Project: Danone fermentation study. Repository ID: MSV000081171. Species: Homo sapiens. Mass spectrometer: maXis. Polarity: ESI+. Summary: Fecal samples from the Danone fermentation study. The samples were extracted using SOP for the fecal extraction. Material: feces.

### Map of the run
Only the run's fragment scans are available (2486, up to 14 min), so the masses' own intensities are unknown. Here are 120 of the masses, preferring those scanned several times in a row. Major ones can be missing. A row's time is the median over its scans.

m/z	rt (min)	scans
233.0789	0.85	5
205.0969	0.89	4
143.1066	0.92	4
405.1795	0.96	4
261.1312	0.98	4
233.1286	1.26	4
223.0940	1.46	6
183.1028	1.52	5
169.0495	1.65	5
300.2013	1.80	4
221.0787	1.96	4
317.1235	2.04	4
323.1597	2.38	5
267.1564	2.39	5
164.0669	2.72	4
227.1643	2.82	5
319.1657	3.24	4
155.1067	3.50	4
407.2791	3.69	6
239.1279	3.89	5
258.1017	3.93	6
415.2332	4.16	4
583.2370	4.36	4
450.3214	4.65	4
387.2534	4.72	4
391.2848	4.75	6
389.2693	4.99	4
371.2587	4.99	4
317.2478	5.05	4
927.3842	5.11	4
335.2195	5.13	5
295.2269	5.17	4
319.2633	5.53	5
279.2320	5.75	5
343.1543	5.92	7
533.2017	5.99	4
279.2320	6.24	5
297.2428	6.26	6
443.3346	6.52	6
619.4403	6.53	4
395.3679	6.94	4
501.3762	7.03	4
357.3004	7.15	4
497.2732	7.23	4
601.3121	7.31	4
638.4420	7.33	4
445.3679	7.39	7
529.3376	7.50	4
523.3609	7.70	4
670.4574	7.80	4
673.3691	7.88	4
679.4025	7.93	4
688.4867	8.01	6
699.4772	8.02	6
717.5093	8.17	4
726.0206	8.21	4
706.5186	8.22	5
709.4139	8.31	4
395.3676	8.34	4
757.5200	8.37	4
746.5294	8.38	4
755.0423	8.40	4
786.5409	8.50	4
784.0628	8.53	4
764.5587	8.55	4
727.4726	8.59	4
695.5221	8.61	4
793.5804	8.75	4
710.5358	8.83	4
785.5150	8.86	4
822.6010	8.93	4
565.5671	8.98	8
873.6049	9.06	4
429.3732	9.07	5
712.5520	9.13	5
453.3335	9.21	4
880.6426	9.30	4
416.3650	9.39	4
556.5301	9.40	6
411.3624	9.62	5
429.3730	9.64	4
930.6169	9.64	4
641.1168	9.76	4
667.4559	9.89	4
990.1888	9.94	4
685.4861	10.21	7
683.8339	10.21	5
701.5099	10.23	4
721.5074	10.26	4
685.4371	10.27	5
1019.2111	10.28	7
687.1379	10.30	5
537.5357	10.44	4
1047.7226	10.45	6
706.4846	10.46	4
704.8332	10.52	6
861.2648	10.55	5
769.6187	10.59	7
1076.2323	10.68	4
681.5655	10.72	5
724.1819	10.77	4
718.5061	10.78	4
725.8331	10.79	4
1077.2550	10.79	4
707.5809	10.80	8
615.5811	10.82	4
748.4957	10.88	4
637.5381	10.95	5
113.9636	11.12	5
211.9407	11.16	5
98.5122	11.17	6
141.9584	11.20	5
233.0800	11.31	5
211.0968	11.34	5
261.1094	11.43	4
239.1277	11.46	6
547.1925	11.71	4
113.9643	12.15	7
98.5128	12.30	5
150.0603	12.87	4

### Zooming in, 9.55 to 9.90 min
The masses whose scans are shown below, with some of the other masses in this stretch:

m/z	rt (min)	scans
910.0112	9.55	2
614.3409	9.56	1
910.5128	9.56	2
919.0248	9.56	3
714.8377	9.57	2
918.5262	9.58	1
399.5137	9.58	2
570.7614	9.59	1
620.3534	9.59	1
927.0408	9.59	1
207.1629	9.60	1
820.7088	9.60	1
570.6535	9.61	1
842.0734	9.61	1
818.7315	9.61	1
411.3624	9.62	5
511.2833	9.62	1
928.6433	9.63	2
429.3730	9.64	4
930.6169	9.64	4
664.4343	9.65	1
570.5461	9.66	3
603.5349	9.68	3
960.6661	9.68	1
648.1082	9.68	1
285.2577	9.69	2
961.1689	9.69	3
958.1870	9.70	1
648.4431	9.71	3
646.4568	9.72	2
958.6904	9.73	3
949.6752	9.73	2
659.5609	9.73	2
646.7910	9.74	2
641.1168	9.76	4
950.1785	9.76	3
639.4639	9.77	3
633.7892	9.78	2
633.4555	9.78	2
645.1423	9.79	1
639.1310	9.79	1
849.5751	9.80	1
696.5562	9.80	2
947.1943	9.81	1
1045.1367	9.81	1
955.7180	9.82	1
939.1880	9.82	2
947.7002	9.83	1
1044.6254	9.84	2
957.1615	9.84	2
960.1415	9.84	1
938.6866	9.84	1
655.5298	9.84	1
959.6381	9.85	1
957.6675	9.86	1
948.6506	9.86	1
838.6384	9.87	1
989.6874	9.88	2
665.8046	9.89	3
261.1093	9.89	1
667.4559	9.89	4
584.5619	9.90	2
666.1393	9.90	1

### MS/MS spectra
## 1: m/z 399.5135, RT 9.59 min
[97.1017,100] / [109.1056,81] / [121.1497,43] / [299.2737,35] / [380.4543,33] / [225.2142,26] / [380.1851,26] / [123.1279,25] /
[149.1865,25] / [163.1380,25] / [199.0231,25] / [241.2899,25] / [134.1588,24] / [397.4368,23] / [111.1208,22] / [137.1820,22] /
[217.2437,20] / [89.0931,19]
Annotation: Fragments with one fitting formula: 97.1017 C7H13+.

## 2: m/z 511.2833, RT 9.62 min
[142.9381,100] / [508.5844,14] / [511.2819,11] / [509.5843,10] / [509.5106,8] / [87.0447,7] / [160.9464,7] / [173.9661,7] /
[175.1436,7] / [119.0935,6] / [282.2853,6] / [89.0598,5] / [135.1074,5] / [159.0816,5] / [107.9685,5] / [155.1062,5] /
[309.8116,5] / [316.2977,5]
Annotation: Fragments with one fitting formula: 155.1062 C9H15O2+, 89.0598 C4H9O2+.

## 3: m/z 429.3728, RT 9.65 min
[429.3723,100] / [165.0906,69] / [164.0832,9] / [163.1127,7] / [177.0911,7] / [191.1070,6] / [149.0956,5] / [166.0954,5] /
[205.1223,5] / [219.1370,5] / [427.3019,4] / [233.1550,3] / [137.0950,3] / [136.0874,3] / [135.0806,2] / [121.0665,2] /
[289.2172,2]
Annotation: Likely formula C29H48O2 ([M+H]+, ion C29H49O2+). Class: Prenol lipids.
Annotated peaks: m/z 429.3723 precursor; m/z 219.1370 C14H19O2+; m/z 205.1223 C13H17O2+; m/z 191.1070 C12H15O2+; m/z 177.0911 C11H13O2+; m/z 165.0906 C10H13O2+; m/z 164.0832 C10H12O2+•; m/z 163.1127 C11H15O+; m/z 149.0956 C10H13O+

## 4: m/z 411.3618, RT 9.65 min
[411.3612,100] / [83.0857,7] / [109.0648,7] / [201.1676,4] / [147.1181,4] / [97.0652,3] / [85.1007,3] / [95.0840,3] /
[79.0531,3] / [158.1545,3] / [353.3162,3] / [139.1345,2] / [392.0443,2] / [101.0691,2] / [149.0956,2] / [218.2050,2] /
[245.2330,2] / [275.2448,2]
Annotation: The ion is C29H47O+. A better scan would help confirm this.

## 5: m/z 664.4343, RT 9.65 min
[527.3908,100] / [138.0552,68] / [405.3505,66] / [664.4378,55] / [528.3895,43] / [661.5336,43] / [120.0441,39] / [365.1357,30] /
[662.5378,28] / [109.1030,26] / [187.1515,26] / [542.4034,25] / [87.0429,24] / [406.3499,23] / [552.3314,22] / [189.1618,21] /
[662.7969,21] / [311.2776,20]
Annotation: Tentative composition C44H58NO4+. A better scan would help confirm this.

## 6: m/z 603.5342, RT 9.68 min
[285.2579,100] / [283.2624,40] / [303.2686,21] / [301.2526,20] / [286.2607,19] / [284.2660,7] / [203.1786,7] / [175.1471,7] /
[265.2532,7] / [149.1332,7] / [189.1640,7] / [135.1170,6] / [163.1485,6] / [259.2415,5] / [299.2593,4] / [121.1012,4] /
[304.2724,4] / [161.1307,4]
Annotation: Tentative composition C39H71O4+. This spectrum alone may not be enough to confirm it.
Annotated peaks: m/z 303.2686 C21H35O+; m/z 301.2526 C21H33O+; m/z 285.2579 C21H33+; m/z 283.2624 C18H35O2+; m/z 265.2532 C18H33O+; m/z 259.2415 C19H31+; m/z 203.1786 C15H23+; m/z 189.1640 C14H21+; m/z 175.1471 C13H19+; m/z 163.1485 C12H19+; m/z 149.1332 C11H17+; m/z 135.1170 C10H15+; m/z 121.1012 C9H13+

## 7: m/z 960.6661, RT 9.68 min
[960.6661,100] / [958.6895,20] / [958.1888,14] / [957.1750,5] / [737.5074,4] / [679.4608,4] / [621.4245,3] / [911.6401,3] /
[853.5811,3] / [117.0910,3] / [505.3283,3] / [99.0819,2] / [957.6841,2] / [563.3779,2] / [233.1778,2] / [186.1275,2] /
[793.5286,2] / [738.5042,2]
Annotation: Fragments with one fitting formula: 117.0910 C6H13O2+.

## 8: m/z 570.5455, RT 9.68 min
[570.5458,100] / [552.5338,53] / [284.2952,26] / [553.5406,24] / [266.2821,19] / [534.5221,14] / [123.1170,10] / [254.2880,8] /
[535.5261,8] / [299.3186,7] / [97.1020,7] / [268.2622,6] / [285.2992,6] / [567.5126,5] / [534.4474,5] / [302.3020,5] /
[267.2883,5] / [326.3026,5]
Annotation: Lipid Cer 35:0;O3 (C35H71NO4, [M+H]+); chains and positions are not fixed.
Annotated peaks: m/z 570.5458 precursor; m/z 552.5338 C35H70NO3+; m/z 284.2952 C18H38NO+; m/z 123.1170 C9H15+; m/z 97.1020 C7H13+

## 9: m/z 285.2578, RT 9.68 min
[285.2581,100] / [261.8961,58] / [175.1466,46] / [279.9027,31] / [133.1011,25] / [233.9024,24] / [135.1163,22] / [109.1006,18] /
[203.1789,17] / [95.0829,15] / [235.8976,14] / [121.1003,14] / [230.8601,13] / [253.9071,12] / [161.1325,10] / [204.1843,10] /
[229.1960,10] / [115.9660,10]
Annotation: Tentative composition C21H33+. This spectrum alone may not be enough to confirm it.

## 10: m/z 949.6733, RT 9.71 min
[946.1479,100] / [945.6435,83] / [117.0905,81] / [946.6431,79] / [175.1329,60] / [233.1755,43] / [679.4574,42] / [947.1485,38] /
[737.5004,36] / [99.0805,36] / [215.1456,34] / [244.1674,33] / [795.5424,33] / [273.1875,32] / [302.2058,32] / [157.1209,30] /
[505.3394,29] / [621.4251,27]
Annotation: Fragments with one fitting formula: 99.0805 C6H11O+.

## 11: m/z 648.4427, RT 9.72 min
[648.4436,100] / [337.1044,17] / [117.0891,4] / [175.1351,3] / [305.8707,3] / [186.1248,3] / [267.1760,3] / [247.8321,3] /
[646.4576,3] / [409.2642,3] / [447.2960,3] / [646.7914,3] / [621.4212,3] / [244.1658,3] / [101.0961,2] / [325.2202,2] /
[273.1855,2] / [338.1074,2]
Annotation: Fragments with one fitting formula: 101.0961 C6H13O+.

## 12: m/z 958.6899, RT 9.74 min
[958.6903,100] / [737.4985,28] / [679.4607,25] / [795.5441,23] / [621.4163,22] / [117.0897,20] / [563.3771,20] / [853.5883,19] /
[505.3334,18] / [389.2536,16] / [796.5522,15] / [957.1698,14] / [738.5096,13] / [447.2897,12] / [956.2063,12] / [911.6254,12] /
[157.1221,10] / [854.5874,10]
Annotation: Fragments with one fitting formula: 157.1221 C9H17O2+.

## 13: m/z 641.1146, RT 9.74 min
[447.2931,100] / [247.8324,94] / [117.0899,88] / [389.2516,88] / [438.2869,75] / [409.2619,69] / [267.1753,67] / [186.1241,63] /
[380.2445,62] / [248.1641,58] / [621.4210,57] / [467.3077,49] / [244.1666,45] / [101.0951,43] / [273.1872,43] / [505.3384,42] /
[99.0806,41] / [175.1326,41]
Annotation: Tentative composition C30H25O16+. A better scan would help confirm this. Much of the strong signal is not assigned to this ion.

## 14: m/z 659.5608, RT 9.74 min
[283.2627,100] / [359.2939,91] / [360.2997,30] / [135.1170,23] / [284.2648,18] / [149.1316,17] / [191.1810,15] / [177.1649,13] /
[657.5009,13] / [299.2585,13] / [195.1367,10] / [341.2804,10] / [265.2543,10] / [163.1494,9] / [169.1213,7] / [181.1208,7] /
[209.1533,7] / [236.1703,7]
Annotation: Tentative composition C42H75O5+. A better scan would help confirm this.
Annotated peaks: m/z 359.2939 C24H39O2+; m/z 299.2585 C18H35O3+; m/z 283.2627 C18H35O2+; m/z 209.1533 C13H21O2+; m/z 149.1316 C11H17+; m/z 135.1170 C10H15+

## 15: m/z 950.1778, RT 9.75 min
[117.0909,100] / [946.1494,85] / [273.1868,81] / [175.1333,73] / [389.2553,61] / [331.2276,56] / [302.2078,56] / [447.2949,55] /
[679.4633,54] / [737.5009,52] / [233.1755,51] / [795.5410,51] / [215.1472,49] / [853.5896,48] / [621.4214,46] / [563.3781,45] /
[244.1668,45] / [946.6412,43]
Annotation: Fragments with one fitting formula: 117.0909 C6H13O2+.

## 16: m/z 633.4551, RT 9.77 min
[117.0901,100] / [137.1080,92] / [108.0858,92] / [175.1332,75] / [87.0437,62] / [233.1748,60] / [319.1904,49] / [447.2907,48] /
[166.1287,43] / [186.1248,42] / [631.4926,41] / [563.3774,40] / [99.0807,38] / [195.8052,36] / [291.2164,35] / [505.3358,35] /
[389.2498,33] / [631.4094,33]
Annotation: Fragments with one fitting formula: 99.0807 C6H11O+, 87.0437 C4H7O2+.

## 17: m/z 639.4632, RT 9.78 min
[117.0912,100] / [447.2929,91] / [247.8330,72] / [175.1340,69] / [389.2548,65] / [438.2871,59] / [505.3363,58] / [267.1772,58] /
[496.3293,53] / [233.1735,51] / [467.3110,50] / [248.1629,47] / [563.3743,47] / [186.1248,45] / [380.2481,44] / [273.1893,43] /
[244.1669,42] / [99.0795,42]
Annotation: Fragments with one fitting formula: 117.0912 C6H13O2+.

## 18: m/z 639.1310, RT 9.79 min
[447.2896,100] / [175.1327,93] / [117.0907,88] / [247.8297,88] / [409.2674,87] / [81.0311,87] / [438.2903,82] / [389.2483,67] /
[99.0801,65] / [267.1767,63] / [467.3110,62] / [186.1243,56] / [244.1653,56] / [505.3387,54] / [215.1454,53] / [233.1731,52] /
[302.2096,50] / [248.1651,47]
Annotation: Fragments with one fitting formula: 117.0907 C6H13O2+, 99.0801 C6H11O+.

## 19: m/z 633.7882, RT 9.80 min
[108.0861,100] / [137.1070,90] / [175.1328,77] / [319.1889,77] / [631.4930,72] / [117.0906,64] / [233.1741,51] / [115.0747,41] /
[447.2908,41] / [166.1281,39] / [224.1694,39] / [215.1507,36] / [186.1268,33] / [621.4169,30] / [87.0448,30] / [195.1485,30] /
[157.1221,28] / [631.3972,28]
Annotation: Fragments with one fitting formula: 157.1221 C9H17O2+, 137.1070 C8H13N2+, 117.0906 C6H13O2+.

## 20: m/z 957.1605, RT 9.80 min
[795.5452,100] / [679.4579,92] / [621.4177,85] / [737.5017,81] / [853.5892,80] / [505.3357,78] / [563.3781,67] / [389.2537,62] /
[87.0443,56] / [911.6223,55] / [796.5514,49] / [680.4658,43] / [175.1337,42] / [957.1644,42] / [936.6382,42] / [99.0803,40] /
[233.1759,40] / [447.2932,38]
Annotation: Fragments with one fitting formula: 99.0803 C6H11O+, 87.0443 C4H7O2+.

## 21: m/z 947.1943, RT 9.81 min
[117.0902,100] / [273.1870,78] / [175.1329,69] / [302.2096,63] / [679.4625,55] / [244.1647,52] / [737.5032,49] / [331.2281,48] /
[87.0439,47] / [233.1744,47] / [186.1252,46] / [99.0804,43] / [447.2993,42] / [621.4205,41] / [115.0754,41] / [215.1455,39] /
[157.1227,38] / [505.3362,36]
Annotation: Fragments with one fitting formula: 157.1227 C9H17O2+, 115.0754 C6H11O2+, 99.0804 C6H11O+, 87.0439 C4H7O2+.

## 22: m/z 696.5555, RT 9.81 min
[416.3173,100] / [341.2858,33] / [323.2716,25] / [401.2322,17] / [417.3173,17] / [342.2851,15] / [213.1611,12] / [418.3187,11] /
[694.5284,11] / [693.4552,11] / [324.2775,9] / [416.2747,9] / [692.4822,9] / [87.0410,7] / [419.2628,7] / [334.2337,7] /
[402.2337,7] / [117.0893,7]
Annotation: Tentative composition C44H74NO5+.

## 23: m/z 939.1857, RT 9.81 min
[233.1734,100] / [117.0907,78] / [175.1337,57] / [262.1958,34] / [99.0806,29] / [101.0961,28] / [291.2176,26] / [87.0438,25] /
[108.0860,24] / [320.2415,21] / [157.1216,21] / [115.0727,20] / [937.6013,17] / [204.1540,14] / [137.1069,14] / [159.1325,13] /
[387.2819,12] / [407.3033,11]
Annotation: Fragments with one fitting formula: 137.1069 C8H13N2+, 117.0907 C6H13O2+, 101.0961 C6H13O+, 99.0806 C6H11O+, 87.0438 C4H7O2+.

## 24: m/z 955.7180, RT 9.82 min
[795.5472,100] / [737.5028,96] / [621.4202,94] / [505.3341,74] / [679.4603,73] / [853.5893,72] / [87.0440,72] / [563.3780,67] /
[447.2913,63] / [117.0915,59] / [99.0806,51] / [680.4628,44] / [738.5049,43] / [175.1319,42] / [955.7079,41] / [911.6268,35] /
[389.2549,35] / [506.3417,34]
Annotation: Fragments with one fitting formula: 117.0915 C6H13O2+, 99.0806 C6H11O+, 87.0440 C4H7O2+.

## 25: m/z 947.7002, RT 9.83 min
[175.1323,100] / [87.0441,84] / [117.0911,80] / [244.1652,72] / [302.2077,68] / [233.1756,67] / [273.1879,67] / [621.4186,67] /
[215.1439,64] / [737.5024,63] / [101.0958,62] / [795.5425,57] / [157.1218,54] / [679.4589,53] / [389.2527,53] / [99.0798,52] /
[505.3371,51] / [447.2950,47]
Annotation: Fragments with one fitting formula: 117.0911 C6H13O2+, 101.0958 C6H13O+, 87.0441 C4H7O2+.

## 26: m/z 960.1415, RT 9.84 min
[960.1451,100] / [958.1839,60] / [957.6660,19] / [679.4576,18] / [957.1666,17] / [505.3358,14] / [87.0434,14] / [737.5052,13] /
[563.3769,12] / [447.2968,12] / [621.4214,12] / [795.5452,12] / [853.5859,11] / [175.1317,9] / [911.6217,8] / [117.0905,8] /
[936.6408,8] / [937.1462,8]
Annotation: Fragments with one fitting formula: 117.0905 C6H13O2+.

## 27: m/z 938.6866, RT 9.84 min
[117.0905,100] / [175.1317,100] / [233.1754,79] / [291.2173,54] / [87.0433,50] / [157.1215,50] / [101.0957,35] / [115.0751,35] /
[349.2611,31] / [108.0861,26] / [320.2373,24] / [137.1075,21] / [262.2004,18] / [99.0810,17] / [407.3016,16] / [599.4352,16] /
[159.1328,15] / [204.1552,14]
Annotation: Fragments with one fitting formula: 137.1075 C8H13N2+, 115.0751 C6H11O2+, 101.0957 C6H13O+.

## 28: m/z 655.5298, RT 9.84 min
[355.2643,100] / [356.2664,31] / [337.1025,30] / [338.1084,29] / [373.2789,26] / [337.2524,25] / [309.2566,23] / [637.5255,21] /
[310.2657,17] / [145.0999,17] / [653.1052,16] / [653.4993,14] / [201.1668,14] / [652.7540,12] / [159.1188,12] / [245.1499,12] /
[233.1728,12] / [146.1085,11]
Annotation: The ion is C42H71O5+.

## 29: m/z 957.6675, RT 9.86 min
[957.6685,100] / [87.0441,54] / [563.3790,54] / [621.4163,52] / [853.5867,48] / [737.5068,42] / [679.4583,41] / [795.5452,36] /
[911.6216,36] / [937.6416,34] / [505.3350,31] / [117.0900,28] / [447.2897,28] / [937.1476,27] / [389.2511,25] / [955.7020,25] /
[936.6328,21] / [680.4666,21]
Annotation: Fragments with one fitting formula: 87.0441 C4H7O2+.

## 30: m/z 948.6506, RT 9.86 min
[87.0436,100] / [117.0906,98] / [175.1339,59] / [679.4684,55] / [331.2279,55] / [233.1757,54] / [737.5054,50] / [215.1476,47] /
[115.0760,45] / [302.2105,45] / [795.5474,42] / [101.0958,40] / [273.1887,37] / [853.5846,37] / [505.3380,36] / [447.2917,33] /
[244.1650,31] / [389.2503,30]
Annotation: Fragments with one fitting formula: 117.0906 C6H13O2+, 101.0958 C6H13O+, 87.0436 C4H7O2+.

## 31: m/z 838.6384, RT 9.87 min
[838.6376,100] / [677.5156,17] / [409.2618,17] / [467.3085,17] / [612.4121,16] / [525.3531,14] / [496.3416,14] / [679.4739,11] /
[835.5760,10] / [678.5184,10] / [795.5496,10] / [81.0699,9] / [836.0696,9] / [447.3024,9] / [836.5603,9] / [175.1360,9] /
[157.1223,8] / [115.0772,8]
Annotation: Tentative composition C46H89NNaO10+. This ion alone may not settle the call.

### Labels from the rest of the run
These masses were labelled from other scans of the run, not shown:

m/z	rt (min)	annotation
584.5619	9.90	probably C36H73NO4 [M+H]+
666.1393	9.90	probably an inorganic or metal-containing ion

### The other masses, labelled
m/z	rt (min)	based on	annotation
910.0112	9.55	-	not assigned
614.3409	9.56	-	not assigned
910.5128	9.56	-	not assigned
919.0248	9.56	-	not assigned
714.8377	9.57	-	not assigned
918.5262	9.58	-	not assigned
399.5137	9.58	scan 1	not assigned
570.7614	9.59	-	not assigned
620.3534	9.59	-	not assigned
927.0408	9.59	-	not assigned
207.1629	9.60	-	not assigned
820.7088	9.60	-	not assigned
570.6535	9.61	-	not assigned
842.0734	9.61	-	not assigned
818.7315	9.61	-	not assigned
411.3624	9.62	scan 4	probably C29H47O+
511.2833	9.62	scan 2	not assigned
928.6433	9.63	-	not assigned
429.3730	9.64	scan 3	probably C29H48O2 [M+H]+
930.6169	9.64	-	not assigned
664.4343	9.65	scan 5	tentatively C44H58NO4+
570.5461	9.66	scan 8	Cer 35:0;O3, C35H71NO4 [M+H]+
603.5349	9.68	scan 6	tentatively C39H71O4+
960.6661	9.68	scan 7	not assigned
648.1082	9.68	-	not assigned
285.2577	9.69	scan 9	tentatively C21H33+
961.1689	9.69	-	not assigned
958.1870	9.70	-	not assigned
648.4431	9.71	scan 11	not assigned
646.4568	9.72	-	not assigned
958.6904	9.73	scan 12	not assigned
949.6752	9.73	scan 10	not assigned
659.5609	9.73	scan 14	tentatively C42H75O5+
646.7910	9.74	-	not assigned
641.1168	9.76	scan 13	tentatively C30H25O16+ (the spectrum may be mixed)
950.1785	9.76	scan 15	not assigned
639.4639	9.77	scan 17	not assigned
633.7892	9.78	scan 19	not assigned
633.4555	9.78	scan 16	not assigned
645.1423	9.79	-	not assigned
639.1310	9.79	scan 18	not assigned
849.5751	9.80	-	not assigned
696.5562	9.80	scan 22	tentatively C44H74NO5+
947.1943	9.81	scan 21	not assigned
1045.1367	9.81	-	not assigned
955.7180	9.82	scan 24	not assigned
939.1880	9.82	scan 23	not assigned
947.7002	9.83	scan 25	not assigned
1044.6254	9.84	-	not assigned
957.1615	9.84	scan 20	not assigned
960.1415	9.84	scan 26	not assigned
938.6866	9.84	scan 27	not assigned
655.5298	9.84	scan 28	probably C42H71O5+
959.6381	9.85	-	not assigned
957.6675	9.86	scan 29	not assigned
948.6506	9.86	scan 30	not assigned
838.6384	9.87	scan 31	tentatively C46H89NNaO10+
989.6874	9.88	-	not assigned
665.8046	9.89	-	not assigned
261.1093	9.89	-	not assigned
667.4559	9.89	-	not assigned